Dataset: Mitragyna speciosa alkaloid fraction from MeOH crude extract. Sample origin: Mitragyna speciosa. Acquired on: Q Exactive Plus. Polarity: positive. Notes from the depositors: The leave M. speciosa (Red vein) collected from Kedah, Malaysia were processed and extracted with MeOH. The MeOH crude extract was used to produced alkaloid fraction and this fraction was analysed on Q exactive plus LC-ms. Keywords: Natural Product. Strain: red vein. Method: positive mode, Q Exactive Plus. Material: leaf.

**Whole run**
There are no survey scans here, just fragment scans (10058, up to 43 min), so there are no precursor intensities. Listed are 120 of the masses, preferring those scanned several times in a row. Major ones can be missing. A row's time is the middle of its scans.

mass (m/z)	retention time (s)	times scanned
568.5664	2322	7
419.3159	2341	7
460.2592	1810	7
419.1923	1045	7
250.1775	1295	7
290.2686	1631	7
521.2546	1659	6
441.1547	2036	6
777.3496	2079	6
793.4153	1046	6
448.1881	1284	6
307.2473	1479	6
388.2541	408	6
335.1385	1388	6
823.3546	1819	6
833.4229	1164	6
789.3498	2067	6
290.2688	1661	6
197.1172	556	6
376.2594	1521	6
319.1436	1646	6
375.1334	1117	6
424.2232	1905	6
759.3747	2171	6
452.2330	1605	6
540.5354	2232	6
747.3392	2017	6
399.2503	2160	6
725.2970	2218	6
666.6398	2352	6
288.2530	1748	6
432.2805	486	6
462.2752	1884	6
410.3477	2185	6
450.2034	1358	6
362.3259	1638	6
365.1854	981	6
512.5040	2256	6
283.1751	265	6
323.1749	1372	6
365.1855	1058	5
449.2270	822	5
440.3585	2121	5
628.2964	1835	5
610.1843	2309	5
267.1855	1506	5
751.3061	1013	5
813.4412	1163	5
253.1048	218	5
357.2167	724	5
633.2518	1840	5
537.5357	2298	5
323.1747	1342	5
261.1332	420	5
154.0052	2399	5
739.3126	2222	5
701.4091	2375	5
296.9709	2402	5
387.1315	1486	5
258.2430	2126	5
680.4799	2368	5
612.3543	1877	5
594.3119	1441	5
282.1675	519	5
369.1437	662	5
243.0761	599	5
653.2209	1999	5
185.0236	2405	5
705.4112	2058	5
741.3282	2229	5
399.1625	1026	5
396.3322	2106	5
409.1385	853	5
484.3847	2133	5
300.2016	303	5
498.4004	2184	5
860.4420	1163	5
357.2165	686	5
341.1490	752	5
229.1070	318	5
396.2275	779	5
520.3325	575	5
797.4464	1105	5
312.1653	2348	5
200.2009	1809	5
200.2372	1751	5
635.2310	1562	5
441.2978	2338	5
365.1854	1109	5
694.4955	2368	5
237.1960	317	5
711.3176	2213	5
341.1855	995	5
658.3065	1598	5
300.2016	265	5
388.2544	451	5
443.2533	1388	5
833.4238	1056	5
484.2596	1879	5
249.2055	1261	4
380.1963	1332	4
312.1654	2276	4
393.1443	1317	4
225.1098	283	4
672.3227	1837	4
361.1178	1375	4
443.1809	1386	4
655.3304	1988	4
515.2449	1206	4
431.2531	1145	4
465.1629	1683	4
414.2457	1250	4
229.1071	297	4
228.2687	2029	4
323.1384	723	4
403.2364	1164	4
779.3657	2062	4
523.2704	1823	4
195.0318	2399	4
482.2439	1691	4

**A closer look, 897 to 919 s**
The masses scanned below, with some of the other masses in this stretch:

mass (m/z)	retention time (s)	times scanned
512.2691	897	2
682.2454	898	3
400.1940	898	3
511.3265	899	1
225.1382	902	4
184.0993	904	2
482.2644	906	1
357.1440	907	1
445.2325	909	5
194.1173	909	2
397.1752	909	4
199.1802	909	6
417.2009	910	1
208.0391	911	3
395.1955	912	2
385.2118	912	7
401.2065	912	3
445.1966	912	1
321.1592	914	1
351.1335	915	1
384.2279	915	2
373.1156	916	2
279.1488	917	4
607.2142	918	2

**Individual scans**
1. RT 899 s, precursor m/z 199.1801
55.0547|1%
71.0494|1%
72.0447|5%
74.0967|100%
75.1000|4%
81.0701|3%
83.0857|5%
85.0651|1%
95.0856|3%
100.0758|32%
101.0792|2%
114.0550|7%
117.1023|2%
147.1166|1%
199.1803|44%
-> Likely formula C11H22N2O ([M+H]+, ion C11H23N2O+). Class: Organic carbonic acids and derivatives.
Assigned peaks:
- m/z 72.0447 C3H6NO+
- m/z 74.0967 C4H12N+
- m/z 83.0857 C6H11+
- m/z 100.0758 C5H10NO+ (C6H13N lost)
- m/z 199.1803 C11H23N2O+ (precursor)
Possible structures for C11H22N2O [M+H]+ (probability):
- 0.20 3-cyclohexyl-1,1-diethylurea, CCN(CC)C(=O)NC1CCCCC1
- 0.80 none of these

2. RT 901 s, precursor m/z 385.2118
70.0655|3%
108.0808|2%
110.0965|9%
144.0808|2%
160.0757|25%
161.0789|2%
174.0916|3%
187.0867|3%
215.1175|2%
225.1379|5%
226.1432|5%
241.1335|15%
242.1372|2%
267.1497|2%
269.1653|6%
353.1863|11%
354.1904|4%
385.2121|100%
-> Tentative: Isorhynchophylline (C22H28N2O4, [M+H]+), CCC1CN2CCC3(C(=O)Nc4ccccc43)C2CC1C(=COC)C(=O)OC, or a close isomer.
Assigned peaks:
- m/z 70.0655 C4H8N+
- m/z 108.0808 C7H10N+
- m/z 110.0965 C7H12N+
- m/z 144.0808 C10H10N+
- m/z 160.0757 C10H10NO+
- m/z 187.0867 C11H11N2O+
- m/z 215.1175 C13H15N2O+
- m/z 226.1432 C12H20NO3+
- m/z 241.1335 C15H17N2O+
- m/z 267.1497 C17H19N2O+
- m/z 269.1653 C17H21N2O+
- m/z 353.1863 C21H25N2O3+ (CH4O lost)
- m/z 385.2121 C22H29N2O4+ (precursor)

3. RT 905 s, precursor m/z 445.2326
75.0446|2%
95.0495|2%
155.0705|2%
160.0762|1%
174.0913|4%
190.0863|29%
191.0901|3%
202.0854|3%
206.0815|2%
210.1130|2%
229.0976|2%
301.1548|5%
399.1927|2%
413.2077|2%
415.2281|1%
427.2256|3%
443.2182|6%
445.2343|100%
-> Likely formula C24H32N2O6 ([M+H]+, ion C24H33N2O6+).
Assigned peaks:
- m/z 75.0446 C3H7O2+
- m/z 95.0495 C6H7O+
- m/z 155.0705 C8H11O3+
- m/z 160.0762 C10H10NO+
- m/z 174.0913 C11H12NO+
- m/z 190.0863 C11H12NO2+
- m/z 202.0854 C12H12NO2+
- m/z 206.0815 C11H12NO3+
- m/z 210.1130 C11H16NO3+
- m/z 229.0976 C13H13N2O2+
- m/z 301.1548 C17H21N2O3+
- m/z 399.1927 C22H27N2O5+ (C2H6O lost)
- m/z 413.2077 C23H29N2O5+ (CH4O lost)
- m/z 427.2256 C24H31N2O5+ (H2O lost)
- m/z 445.2343 C24H33N2O6+ (precursor)

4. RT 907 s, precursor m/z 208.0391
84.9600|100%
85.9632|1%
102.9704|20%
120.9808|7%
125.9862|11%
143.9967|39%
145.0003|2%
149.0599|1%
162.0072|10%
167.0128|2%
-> Likely calcium adduct ion: CaC7H10N3O2+.

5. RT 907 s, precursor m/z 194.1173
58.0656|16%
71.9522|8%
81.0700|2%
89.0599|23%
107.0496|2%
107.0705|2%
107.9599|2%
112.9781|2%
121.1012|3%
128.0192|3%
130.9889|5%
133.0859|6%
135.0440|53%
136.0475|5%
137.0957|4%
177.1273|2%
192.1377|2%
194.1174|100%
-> Ion formula C11H16NO2+; adduct and structure open.
Assigned peaks:
- m/z 58.0656 C3H8N+
- m/z 107.0496 C7H7O+ (C4H9NO lost)
- m/z 121.1012 C9H13+ (C2H3NO2 lost)
- m/z 135.0440 C8H7O2+ (C3H9N lost)
- m/z 137.0957 C9H13O+ (C2H3NO lost)
- m/z 194.1174 C11H16NO2+ (precursor)
Possible structures for C11H16NO2 [M]+ (probability):
- 0.15 (4-carboxyphenyl)methyl-trimethylazanium, C[N+](C)(C)Cc1ccc(C(=O)O)cc1
- 0.85 none of these

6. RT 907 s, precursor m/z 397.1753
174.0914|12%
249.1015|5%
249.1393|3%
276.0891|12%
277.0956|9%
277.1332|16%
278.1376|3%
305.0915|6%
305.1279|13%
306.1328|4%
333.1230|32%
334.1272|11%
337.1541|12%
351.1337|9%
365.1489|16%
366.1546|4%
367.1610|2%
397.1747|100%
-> Likely formula C22H24N2O5 ([M+H]+, ion C22H25N2O5+).
Assigned peaks:
- m/z 174.0914 C11H12NO+
- m/z 249.1015 C16H13N2O+
- m/z 249.1393 C17H17N2+
- m/z 276.0891 C17H12N2O2+•
- m/z 277.0956 C17H13N2O2+
- m/z 277.1332 C18H17N2O+
- m/z 305.1279 C19H17N2O2+ (C3H8O3 lost)
- m/z 333.1230 C20H17N2O3+
- m/z 337.1541 C20H21N2O3+ (C2H4O2 lost)
- m/z 351.1337 C20H19N2O4+ (C2H6O lost)
- m/z 365.1489 C21H21N2O4+ (CH4O lost)
- m/z 397.1747 C22H25N2O5+ (precursor)

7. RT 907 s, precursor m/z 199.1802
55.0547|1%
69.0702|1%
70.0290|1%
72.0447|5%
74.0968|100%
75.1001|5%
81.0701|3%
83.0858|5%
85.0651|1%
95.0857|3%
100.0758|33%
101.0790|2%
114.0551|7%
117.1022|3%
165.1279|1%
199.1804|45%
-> Likely formula C11H22N2O ([M+H]+, ion C11H23N2O+).
Assigned peaks:
- m/z 72.0447 C3H6NO+
- m/z 74.0968 C4H12N+
- m/z 83.0858 C6H11+
- m/z 100.0758 C5H10NO+ (C6H13N lost)
- m/z 199.1804 C11H23N2O+ (precursor)
Possible structures for C11H22N2O [M+H]+ (probability):
- 0.20 3-cyclohexyl-1,1-diethylurea, CCN(CC)C(=O)NC1CCCCC1
- 0.80 none of these

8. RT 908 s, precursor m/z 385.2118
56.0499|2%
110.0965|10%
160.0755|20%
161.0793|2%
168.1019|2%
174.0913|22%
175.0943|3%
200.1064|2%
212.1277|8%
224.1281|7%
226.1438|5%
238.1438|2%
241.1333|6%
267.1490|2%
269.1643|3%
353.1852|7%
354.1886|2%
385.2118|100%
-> Ion formula C22H29N2O4+; adduct and structure open.
Assigned peaks:
- m/z 56.0499 C3H6N+
- m/z 110.0965 C7H12N+
- m/z 160.0755 C10H10NO+
- m/z 168.1019 C9H14NO2+
- m/z 174.0913 C11H12NO+
- m/z 200.1064 C13H14NO+
- m/z 212.1277 C11H18NO3+
- m/z 224.1281 C12H18NO3+
- m/z 226.1438 C12H20NO3+
- m/z 238.1438 C13H20NO3+
- m/z 241.1333 C15H17N2O+
- m/z 267.1490 C17H19N2O+
- m/z 269.1643 C17H21N2O+
- m/z 353.1852 C21H25N2O3+ (CH4O lost)
- m/z 385.2118 C22H29N2O4+ (precursor)

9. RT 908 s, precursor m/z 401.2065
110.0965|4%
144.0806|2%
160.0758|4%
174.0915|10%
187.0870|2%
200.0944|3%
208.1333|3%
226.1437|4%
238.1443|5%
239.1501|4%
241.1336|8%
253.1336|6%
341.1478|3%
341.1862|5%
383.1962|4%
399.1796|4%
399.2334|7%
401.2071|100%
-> Likely formula C22H28N2O5 ([M+H]+, ion C22H29N2O5+).
Assigned peaks:
- m/z 110.0965 C7H12N+
- m/z 144.0806 C10H10N+
- m/z 160.0758 C10H10NO+
- m/z 174.0915 C11H12NO+
- m/z 187.0870 C11H11N2O+
- m/z 200.0944 C12H12N2O+•
- m/z 208.1333 C12H18NO2+
- m/z 226.1437 C12H20NO3+
- m/z 238.1443 C13H20NO3+
- m/z 241.1336 C15H17N2O+
- m/z 253.1336 C16H17N2O+
- m/z 341.1478 C19H21N2O4+ (C3H8O lost)
- m/z 341.1862 C20H25N2O3+ (C2H4O2 lost)
- m/z 383.1962 C22H27N2O4+ (H2O lost)
- m/z 401.2071 C22H29N2O5+ (precursor)
Possible structures for C22H28N2O5 [M+H]+ (probability):
- 0.21 Reserpic acid, COc1ccc2c3c([nH]c2c1)C1CC2C(CC(O)C(OC)C2C(=O)O)CN1CC3
- 0.04 11-O-Demethyl-17-O-deacetylvindoline, CCC12C=CCN3CCC4(c5ccc(O)cc5N(C)C4C(O)(C(=O)OC)C1O)C32
- 0.03 CCC1C[N+]2([O-])CCC3(C(=O)Nc4ccccc43)C2CC1C(=COC)C(=O)OC
- 0.72 none of these

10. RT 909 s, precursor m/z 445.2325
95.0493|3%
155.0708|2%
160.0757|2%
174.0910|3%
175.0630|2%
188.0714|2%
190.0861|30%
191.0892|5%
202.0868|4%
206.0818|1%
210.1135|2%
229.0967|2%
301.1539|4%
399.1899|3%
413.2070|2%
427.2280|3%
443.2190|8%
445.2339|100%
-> Likely formula C24H32N2O6 ([M+H]+, ion C24H33N2O6+).
Assigned peaks:
- m/z 95.0493 C6H7O+
- m/z 155.0708 C8H11O3+
- m/z 160.0757 C10H10NO+
- m/z 174.0910 C11H12NO+
- m/z 188.0714 C11H10NO2+
- m/z 190.0861 C11H12NO2+
- m/z 202.0868 C12H12NO2+
- m/z 206.0818 C11H12NO3+
- m/z 210.1135 C11H16NO3+
- m/z 229.0967 C13H13N2O2+
- m/z 301.1539 C17H21N2O3+
- m/z 399.1899 C22H27N2O5+ (C2H6O lost)
- m/z 413.2070 C23H29N2O5+ (CH4O lost)
- m/z 445.2339 C24H33N2O6+ (precursor)

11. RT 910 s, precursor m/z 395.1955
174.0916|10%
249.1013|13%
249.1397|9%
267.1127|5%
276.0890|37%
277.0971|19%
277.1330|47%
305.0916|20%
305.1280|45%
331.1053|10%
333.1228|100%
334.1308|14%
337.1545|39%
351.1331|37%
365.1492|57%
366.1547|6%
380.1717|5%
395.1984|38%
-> Likely formula C23H26N2O4 ([M+H]+, ion C23H27N2O4+).
Assigned peaks:
- m/z 174.0916 C11H12NO+
- m/z 249.1013 C16H13N2O+
- m/z 249.1397 C17H17N2+
- m/z 267.1127 C16H15N2O2+
- m/z 276.0890 C17H12N2O2+•
- m/z 277.0971 C17H13N2O2+
- m/z 277.1330 C18H17N2O+
- m/z 305.1280 C19H17N2O2+ (C4H10O2 lost)
- m/z 333.1228 C20H17N2O3+
- m/z 334.1308 C20H18N2O3+•
- m/z 337.1545 C20H21N2O3+ (C3H6O lost)
- m/z 351.1331 C20H19N2O4+ (C3H8 lost)
- m/z 365.1492 C21H21N2O4+ (C2H6 lost)
- m/z 395.1984 C23H27N2O4+ (precursor)

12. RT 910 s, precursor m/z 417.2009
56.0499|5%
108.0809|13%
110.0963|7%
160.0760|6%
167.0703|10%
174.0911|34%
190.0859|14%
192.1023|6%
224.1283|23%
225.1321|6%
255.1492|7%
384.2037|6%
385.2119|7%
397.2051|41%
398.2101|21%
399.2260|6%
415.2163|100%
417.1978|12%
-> Low-mass fragments fit 110.0963 C7H12N+, 108.0809 C7H10N+, 56.0499 C3H6N+.

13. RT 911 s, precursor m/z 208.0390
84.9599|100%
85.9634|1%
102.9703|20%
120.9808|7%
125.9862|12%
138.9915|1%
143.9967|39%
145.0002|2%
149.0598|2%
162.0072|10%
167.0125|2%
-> Likely calcium adduct ion: CaC7H10N3O2+.

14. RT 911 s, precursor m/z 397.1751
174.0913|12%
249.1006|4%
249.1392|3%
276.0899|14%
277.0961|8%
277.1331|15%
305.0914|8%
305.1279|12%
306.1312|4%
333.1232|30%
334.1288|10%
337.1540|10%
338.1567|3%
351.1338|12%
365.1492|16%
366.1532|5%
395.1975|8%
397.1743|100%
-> Likely formula C22H24N2O5 ([M+H]+, ion C22H25N2O5+).
Assigned peaks:
- m/z 174.0913 C11H12NO+
- m/z 249.1006 C13H15NO4+•
- m/z 249.1392 C17H17N2+
- m/z 276.0899 C17H12N2O2+•
- m/z 277.0961 C17H13N2O2+
- m/z 277.1331 C18H17N2O+
- m/z 305.1279 C19H17N2O2+ (C3H8O3 lost)
- m/z 333.1232 C20H17N2O3+
- m/z 337.1540 C20H21N2O3+ (C2H4O2 lost)
- m/z 351.1338 C20H19N2O4+ (C2H6O lost)
- m/z 365.1492 C21H21N2O4+ (CH4O lost)
- m/z 397.1743 C22H25N2O5+ (precursor)

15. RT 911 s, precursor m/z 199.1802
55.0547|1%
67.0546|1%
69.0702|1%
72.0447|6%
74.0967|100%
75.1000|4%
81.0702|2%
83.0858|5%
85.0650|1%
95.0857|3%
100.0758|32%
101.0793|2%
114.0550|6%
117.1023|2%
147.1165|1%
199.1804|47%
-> Likely formula C11H22N2O ([M+H]+, ion C11H23N2O+).
Assigned peaks:
- m/z 72.0447 C3H6NO+
- m/z 74.0967 C4H12N+
- m/z 83.0858 C6H11+
- m/z 100.0758 C5H10NO+ (C6H13N lost)
- m/z 199.1804 C11H23N2O+ (precursor)
Possible structures for C11H22N2O [M+H]+ (probability):
- 0.20 3-cyclohexyl-1,1-diethylurea, CCN(CC)C(=O)NC1CCCCC1
- 0.80 none of these

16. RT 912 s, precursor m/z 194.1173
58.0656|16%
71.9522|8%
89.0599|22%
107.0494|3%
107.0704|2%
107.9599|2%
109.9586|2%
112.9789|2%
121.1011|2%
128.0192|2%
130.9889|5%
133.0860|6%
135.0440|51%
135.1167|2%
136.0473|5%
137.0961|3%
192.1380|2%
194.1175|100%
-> Ion formula C11H16NO2+; adduct and structure open.
Assigned peaks:
- m/z 58.0656 C3H8N+
- m/z 107.0494 C7H7O+ (C4H9NO lost)
- m/z 135.0440 C8H7O2+ (C3H9N lost)
- m/z 135.1167 C10H15+ (CHNO2 lost)
- m/z 137.0961 C9H13O+ (C2H3NO lost)
- m/z 194.1175 C11H16NO2+ (precursor)
Possible structures for C11H16NO2 [M]+ (probability):
- 0.15 (4-carboxyphenyl)methyl-trimethylazanium, C[N+](C)(C)Cc1ccc(C(=O)O)cc1
- 0.85 none of these

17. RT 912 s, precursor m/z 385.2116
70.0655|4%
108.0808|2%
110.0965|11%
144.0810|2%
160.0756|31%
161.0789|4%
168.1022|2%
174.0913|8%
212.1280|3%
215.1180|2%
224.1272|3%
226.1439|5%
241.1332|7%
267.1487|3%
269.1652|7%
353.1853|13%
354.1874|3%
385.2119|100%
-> Formula C22H28N2O4, ion [M+H]+. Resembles Isorhynchophylline (CCC1CN2CCC3(C(=O)Nc4ccccc43)C2CC1C(=COC)C(=O)OC) but not peak for peak; possibly an isomer.
Assigned peaks:
- m/z 70.0655 C4H8N+
- m/z 108.0808 C7H10N+
- m/z 110.0965 C7H12N+
- m/z 144.0810 C10H10N+
- m/z 160.0756 C10H10NO+
- m/z 168.1022 C9H14NO2+
- m/z 215.1180 C13H15N2O+
- m/z 226.1439 C12H20NO3+
- m/z 241.1332 C15H17N2O+
- m/z 267.1487 C17H19N2O+
- m/z 269.1652 C17H21N2O+
- m/z 353.1853 C21H25N2O3+ (CH4O lost)
- m/z 385.2119 C22H29N2O4+ (precursor)

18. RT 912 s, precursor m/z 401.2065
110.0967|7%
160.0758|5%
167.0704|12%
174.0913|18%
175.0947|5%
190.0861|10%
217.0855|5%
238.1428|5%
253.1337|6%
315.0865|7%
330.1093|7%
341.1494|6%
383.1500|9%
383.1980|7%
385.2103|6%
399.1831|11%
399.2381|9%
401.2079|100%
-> Likely formula C22H28N2O5 ([M+H]+, ion C22H29N2O5+).
Assigned peaks:
- m/z 110.0967 C7H12N+
- m/z 160.0758 C10H10NO+
- m/z 167.0704 C9H11O3+
- m/z 174.0913 C11H12NO+
- m/z 190.0861 C11H12NO2+
- m/z 217.0855 C13H13O3+
- m/z 238.1428 C13H20NO3+
- m/z 253.1337 C16H17N2O+
- m/z 341.1494 C19H21N2O4+ (C3H8O lost)
- m/z 383.1980 C22H27N2O4+ (H2O lost)
- m/z 401.2079 C22H29N2O5+ (precursor)

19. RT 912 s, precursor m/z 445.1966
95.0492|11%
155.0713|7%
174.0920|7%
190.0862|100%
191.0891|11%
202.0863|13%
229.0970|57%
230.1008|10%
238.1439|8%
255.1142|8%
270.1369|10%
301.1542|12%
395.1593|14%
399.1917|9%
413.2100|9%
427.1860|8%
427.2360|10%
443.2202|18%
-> Likely formula C23H28N2O7 ([M+H]+, ion C23H29N2O7+).
Assigned peaks:
- m/z 95.0492 C6H7O+
- m/z 155.0713 C8H11O3+
- m/z 174.0920 C11H12NO+
- m/z 190.0862 C11H12NO2+
- m/z 202.0863 C12H12NO2+
- m/z 229.0970 C13H13N2O2+
- m/z 238.1439 C13H20NO3+
- m/z 255.1142 C15H15N2O2+
- m/z 301.1542 C17H21N2O3+
- m/z 395.1593 C22H23N2O5+
- m/z 399.1917 C22H27N2O5+ (CH2O2 lost)
- m/z 427.1860 C23H27N2O6+ (H2O lost)

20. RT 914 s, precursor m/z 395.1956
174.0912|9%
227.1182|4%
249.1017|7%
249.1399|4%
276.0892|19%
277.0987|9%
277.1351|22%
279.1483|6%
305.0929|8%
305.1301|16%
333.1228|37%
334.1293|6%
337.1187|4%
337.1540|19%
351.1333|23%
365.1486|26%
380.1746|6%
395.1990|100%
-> Likely formula C23H26N2O4 ([M+H]+, ion C23H27N2O4+).
Assigned peaks:
- m/z 174.0912 C11H12NO+
- m/z 227.1182 C14H15N2O+
- m/z 249.1017 C16H13N2O+
- m/z 249.1399 C17H17N2+
- m/z 276.0892 C17H12N2O2+•
- m/z 277.0987 C17H13N2O2+
- m/z 277.1351 C18H17N2O+
- m/z 279.1483 C18H19N2O+
- m/z 305.1301 C19H17N2O2+ (C4H10O2 lost)
- m/z 333.1228 C20H17N2O3+
- m/z 334.1293 C20H18N2O3+•
- m/z 337.1187 C19H17N2O4+ (C4H10 lost)
- m/z 337.1540 C20H21N2O3+ (C3H6O lost)
- m/z 351.1333 C20H19N2O4+ (C3H8 lost)
- m/z 365.1486 C21H21N2O4+ (C2H6 lost)
- m/z 380.1746 C22H24N2O4+•
- m/z 395.1990 C23H27N2O4+ (precursor)

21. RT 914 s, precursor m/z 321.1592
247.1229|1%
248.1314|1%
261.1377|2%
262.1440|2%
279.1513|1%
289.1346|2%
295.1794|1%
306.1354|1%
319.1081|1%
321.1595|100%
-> Likely formula C20H20N2O2 ([M+H]+, ion C20H21N2O2+).
Assigned peaks:
- m/z 247.1229 C17H15N2+ (C3H6O2 lost)
- m/z 248.1314 C17H16N2+•
- m/z 261.1377 C18H17N2+ (C2H4O2 lost)
- m/z 289.1346 C19H17N2O+ (CH4O lost)
- m/z 306.1354 C19H18N2O2+•
- m/z 321.1595 C20H21N2O2+ (precursor)

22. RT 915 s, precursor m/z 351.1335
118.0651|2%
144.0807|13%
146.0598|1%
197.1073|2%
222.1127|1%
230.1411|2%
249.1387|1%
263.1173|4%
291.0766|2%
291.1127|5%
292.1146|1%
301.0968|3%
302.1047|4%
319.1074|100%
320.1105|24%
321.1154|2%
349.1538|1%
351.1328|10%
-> Likely formula C20H18N2O4 ([M+H]+, ion C20H19N2O4+).
Assigned peaks:
- m/z 144.0807 C10H10N+
- m/z 291.1127 C18H15N2O2+ (C2H4O2 lost)
- m/z 319.1074 C19H15N2O3+ (CH4O lost)
- m/z 351.1328 C20H19N2O4+ (precursor)
Possible structures for C20H18N2O4 [M+H]+ (probability):
- 0.08 CCc1c(C(=O)OC)c(C=O)c2n(c1=O)CCc1c-2[nH]c2ccccc12
- 0.03 COCCCN1C(=O)c2oc3ccccc3c(=O)c2C1c1cccnc1 (in silico)
- 0.89 none of these

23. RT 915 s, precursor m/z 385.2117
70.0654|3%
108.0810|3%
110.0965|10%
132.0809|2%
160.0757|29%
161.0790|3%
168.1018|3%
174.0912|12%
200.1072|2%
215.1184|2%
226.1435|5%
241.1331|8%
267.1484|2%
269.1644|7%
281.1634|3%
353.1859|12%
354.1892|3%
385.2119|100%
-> Tentative: Isorhynchophylline (C22H28N2O4, [M+H]+), CCC1CN2CCC3(C(=O)Nc4ccccc43)C2CC1C(=COC)C(=O)OC, or a close isomer.
Assigned peaks:
- m/z 108.0810 C7H10N+
- m/z 110.0965 C7H12N+
- m/z 132.0809 C9H10N+
- m/z 160.0757 C10H10NO+
- m/z 215.1184 C13H15N2O+
- m/z 226.1435 C12H20NO3+
- m/z 241.1331 C15H17N2O+
- m/z 267.1484 C17H19N2O+
- m/z 269.1644 C17H21N2O+
- m/z 353.1859 C21H25N2O3+ (CH4O lost)
- m/z 385.2119 C22H29N2O4+ (precursor)

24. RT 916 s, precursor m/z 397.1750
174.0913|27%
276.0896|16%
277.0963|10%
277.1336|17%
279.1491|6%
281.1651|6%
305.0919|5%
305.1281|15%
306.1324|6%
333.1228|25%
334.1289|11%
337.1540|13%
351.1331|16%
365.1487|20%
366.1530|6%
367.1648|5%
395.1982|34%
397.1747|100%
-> Likely formula C22H24N2O5 ([M+H]+, ion C22H25N2O5+).
Assigned peaks:
- m/z 174.0913 C11H12NO+
- m/z 276.0896 C17H12N2O2+•
- m/z 277.0963 C17H13N2O2+
- m/z 277.1336 C18H17N2O+
- m/z 279.1491 C18H19N2O+
- m/z 281.1651 C18H21N2O+
- m/z 305.1281 C19H17N2O2+ (C3H8O3 lost)
- m/z 333.1228 C20H17N2O3+
- m/z 337.1540 C20H21N2O3+ (C2H4O2 lost)
- m/z 351.1331 C20H19N2O4+ (C2H6O lost)
- m/z 365.1487 C21H21N2O4+ (CH4O lost)
- m/z 367.1648 C21H23N2O4+ (CH2O lost)
- m/z 397.1747 C22H25N2O5+ (precursor)

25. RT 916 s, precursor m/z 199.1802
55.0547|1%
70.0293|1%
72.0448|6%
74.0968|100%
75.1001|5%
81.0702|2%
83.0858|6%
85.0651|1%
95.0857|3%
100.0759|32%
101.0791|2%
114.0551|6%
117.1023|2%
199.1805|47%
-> Likely formula C11H22N2O ([M+H]+, ion C11H23N2O+).
Assigned peaks:
- m/z 72.0448 C3H6NO+
- m/z 74.0968 C4H12N+
- m/z 83.0858 C6H11+
- m/z 100.0759 C5H10NO+ (C6H13N lost)
- m/z 199.1805 C11H23N2O+ (precursor)
Possible structures for C11H22N2O [M+H]+ (probability):
- 0.20 3-cyclohexyl-1,1-diethylurea, CCN(CC)C(=O)NC1CCCCC1
- 0.80 none of these

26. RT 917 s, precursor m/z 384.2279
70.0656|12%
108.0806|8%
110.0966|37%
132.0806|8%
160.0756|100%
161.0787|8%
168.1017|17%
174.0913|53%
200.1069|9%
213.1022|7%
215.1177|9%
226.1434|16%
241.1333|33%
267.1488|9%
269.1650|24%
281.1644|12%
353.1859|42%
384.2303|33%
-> Likely formula C22H29N3O3 ([M+H]+, ion C22H30N3O3+).
Assigned peaks:
- m/z 70.0656 C4H8N+
- m/z 108.0806 C7H10N+
- m/z 110.0966 C7H12N+
- m/z 132.0806 C9H10N+
- m/z 160.0756 C10H10NO+
- m/z 168.1017 C9H14NO2+
- m/z 174.0913 C11H12NO+
- m/z 200.1069 C13H14NO+
- m/z 213.1022 C13H13N2O+
- m/z 215.1177 C13H15N2O+
- m/z 226.1434 C12H20NO3+
- m/z 241.1333 C15H17N2O+
- m/z 267.1488 C17H19N2O+
- m/z 269.1650 C17H21N2O+
- m/z 281.1644 C18H21N2O+
- m/z 353.1859 C21H25N2O3+ (CH5N lost)
- m/z 384.2303 C22H30N3O3+ (precursor)

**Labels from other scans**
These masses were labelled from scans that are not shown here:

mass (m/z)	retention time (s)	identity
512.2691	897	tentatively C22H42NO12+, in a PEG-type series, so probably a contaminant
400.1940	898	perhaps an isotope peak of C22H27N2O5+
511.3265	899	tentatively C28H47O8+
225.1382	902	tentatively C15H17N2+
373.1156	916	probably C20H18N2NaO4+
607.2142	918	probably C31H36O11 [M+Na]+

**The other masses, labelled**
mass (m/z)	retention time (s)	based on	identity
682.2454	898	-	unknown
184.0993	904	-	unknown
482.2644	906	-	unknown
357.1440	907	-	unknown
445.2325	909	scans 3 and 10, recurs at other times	probably C24H32N2O6 [M+H]+ (perhaps background, or a peak's tail)
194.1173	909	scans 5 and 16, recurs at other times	C11H16NO2+ (perhaps background, or a peak's tail)
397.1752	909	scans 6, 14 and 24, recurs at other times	probably C22H24N2O5 [M+H]+ (perhaps background, or a peak's tail)
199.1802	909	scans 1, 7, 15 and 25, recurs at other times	probably C11H22N2O [M+H]+ (perhaps background, or a peak's tail)
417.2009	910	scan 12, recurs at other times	unknown (perhaps background, or a peak's tail)
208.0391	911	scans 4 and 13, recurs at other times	probably a calcium adduct ion (perhaps background, or a peak's tail)
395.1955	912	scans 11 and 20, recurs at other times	probably C23H26N2O4 [M+H]+ (perhaps background, or a peak's tail)
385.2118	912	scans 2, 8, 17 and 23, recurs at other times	tentatively Isorhynchophylline or an isomer, C22H28N2O4 [M+H]+ (perhaps background, or a peak's tail)
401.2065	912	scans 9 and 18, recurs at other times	probably C22H28N2O5 [M+H]+ (perhaps background, or a peak's tail)
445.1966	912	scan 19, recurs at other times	probably C23H28N2O7 [M+H]+ (perhaps background, or a peak's tail)
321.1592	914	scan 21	probably C20H20N2O2 [M+H]+
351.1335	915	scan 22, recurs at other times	probably C20H18N2O4 [M+H]+ (perhaps background, or a peak's tail)
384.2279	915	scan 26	probably C22H29N3O3 [M+H]+
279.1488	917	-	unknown